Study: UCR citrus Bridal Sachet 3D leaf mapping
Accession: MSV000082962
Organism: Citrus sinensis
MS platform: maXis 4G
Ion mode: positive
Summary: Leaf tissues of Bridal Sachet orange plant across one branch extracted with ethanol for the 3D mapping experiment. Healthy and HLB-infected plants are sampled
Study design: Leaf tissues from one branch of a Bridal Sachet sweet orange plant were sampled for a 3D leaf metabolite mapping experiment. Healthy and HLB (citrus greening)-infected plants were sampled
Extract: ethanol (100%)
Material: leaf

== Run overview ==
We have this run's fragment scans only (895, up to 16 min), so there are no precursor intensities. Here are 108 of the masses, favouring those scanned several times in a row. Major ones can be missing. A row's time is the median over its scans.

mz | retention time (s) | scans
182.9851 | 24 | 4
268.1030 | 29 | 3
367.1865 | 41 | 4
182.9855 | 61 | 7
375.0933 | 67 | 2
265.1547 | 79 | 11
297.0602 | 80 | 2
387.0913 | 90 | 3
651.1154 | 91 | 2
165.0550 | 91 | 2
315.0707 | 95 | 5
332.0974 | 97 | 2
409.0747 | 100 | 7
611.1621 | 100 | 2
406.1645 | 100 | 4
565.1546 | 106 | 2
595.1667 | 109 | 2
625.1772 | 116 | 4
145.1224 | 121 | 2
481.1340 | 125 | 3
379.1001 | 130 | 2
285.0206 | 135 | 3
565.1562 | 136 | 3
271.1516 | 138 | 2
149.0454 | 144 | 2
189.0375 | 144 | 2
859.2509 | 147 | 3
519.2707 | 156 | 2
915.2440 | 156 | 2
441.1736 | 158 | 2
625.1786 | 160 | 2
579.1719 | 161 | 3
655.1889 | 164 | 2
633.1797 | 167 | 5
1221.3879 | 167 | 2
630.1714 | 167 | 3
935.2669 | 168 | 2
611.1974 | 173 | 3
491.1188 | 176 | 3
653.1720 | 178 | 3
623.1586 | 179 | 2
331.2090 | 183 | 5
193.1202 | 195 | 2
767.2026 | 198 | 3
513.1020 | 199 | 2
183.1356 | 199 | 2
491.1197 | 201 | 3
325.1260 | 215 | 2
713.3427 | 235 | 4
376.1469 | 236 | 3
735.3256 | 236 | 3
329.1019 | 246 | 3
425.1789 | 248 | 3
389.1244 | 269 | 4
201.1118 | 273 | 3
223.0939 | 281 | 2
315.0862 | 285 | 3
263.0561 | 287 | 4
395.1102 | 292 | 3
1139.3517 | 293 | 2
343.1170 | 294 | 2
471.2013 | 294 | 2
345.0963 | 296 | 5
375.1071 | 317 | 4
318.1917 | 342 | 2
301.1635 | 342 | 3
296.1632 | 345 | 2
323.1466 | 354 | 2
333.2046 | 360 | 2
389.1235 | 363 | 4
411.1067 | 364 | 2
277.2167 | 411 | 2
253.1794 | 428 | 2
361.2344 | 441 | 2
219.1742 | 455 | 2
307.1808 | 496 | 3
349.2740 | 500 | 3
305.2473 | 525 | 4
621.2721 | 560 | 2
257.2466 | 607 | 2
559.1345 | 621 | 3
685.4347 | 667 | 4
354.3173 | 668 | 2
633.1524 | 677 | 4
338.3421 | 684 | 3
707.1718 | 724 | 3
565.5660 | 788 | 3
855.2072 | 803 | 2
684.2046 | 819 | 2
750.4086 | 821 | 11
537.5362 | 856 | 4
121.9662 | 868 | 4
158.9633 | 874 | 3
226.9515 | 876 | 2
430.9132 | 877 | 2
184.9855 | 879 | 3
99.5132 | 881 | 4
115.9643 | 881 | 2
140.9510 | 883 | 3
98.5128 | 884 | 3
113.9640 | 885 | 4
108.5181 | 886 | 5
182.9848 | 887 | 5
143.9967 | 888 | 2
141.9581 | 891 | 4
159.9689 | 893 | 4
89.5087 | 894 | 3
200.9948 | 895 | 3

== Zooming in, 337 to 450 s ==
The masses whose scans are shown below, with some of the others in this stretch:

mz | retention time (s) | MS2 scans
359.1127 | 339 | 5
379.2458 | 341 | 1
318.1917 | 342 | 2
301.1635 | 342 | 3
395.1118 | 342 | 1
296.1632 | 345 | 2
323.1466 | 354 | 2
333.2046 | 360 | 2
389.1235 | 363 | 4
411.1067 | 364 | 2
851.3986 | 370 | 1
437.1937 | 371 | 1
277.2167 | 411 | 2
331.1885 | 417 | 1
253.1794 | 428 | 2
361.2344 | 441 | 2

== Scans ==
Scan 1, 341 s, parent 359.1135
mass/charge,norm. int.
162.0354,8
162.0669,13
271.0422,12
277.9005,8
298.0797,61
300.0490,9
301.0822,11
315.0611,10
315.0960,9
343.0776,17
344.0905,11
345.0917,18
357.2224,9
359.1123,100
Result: Likely formula C19H18O7 ([M+H]+, ion C19H19O7+).

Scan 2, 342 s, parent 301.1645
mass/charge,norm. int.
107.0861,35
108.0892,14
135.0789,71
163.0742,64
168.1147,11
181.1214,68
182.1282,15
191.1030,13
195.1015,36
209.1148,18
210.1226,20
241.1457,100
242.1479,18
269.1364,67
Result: Likely formula C15H24O6 ([M+H]+, ion C15H25O6+).
Fragment ions:
269.1364 C14H21O5+ (loss of CH4O)
209.1148 C12H17O3+ (loss of C3H8O3)
195.1015 C11H15O3+ (loss of C4H10O3)
181.1214 C11H17O2+ (loss of C4H8O4)
163.0742 C10H11O2+
135.0789 C9H11O+ (loss of C6H14O5)
107.0861 C8H11+ (loss of C7H14O6)

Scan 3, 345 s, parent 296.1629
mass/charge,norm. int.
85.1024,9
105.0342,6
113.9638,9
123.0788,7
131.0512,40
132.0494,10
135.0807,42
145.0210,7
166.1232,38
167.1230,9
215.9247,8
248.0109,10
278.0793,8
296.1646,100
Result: Tentative composition C19H22NO2+. A better scan would help confirm this.

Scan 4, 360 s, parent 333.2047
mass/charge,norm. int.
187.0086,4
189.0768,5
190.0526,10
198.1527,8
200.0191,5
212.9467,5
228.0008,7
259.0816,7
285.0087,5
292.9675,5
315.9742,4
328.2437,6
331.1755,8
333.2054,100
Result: Tentative composition C20H29O4+. A better scan would help confirm this.

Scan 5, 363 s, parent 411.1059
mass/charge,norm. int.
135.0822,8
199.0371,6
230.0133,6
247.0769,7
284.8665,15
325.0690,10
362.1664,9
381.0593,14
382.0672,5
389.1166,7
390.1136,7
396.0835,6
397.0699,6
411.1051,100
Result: Tentative composition C20H20NaO8+. A better scan would help confirm this.

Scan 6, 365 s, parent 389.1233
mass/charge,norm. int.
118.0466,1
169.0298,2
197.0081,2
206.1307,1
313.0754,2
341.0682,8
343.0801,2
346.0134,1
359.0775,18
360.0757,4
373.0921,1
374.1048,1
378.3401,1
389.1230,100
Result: Likely formula C20H20O8 ([M+H]+, ion C20H21O8+). Class: Flavonoids. A better scan would help confirm this.
Fragment ions:
389.1230 C20H21O8+ precursor
373.0921 C19H17O8+ (loss of CH4)
359.0775 C18H15O8+ (loss of C2H6)
343.0801 C18H15O7+ (loss of C2H6O)
197.0081 C8H5O6+ (loss of C12H16O2)
Chance of each structure for C20H20O8 [M+H]+:
5-Demethylnobiletin, COc1ccc(-c2cc(=O)c3c(O)c(OC)c(OC)c(OC)c3o2)cc1OC (0.04)
UNII-8YB4C23QVN, COc1ccc(-c2cc(=O)c3c(OC)c(OC)c(O)c(OC)c3o2)cc1OC (0.04)
4'-hydroxy-3',5,6,7,8-pentamethoxyflavone, COc1cc(-c2cc(=O)c3c(OC)c(OC)c(OC)c(OC)c3o2)ccc1O (0.03)
something else (0.89)

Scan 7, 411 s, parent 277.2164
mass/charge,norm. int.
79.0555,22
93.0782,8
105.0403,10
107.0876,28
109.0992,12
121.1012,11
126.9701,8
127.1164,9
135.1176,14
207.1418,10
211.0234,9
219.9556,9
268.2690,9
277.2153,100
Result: Tentative composition C18H29O2+.

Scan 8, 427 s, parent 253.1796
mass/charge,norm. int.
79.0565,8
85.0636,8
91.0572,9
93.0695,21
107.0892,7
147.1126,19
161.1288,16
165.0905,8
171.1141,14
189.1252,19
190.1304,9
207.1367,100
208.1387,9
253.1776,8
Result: Composition C15H25O3+; not identified further. A better scan would help confirm this.
Fragment ions:
253.1776 C15H25O3+ precursor
207.1367 C13H19O2+ (loss of C2H6O)
189.1252 C13H17O+
165.0905 C10H13O2+ (loss of C5H12O)
93.0695 C7H9+ (loss of C8H16O3)
85.0636 C5H9O+ (loss of C10H16O2)

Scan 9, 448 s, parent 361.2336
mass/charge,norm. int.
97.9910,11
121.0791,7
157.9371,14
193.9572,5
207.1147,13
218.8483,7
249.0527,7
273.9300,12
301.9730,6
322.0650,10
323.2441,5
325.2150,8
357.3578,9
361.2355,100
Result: Composition C20H34NaO4+; not identified further. This ion alone may not settle the call.

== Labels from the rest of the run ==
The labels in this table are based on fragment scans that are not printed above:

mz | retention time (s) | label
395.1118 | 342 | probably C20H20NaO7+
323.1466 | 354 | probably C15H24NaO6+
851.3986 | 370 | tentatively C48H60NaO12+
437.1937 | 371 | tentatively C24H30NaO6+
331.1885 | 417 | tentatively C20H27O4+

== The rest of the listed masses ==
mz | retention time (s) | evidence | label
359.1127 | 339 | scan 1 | probably C19H18O7 [M+H]+
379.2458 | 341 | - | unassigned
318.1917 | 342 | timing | probably [M+NH4]+ of the molecule that gives 301.1635 (C15H24O6)
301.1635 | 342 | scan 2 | probably C15H24O6 [M+H]+
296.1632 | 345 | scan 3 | tentatively C19H22NO2+
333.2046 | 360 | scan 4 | tentatively C20H29O4+
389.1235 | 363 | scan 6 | probably C20H20O8 [M+H]+
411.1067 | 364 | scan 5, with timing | probably [M+Na]+ of the molecule that gives 389.1235 (C20H20O8)
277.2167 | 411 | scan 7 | tentatively C18H29O2+
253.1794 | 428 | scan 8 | probably C15H25O3+
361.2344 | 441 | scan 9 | probably C20H34NaO4+

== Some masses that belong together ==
- At 342 s, 2 masses probably come from one molecule, C15H24O6: 301.1635 [M+H]+ and 318.1917 [M+NH4]+.
- At 363 s, 2 masses probably come from one molecule, C20H20O8: 389.1235 [M+H]+ and 411.1067 [M+Na]+.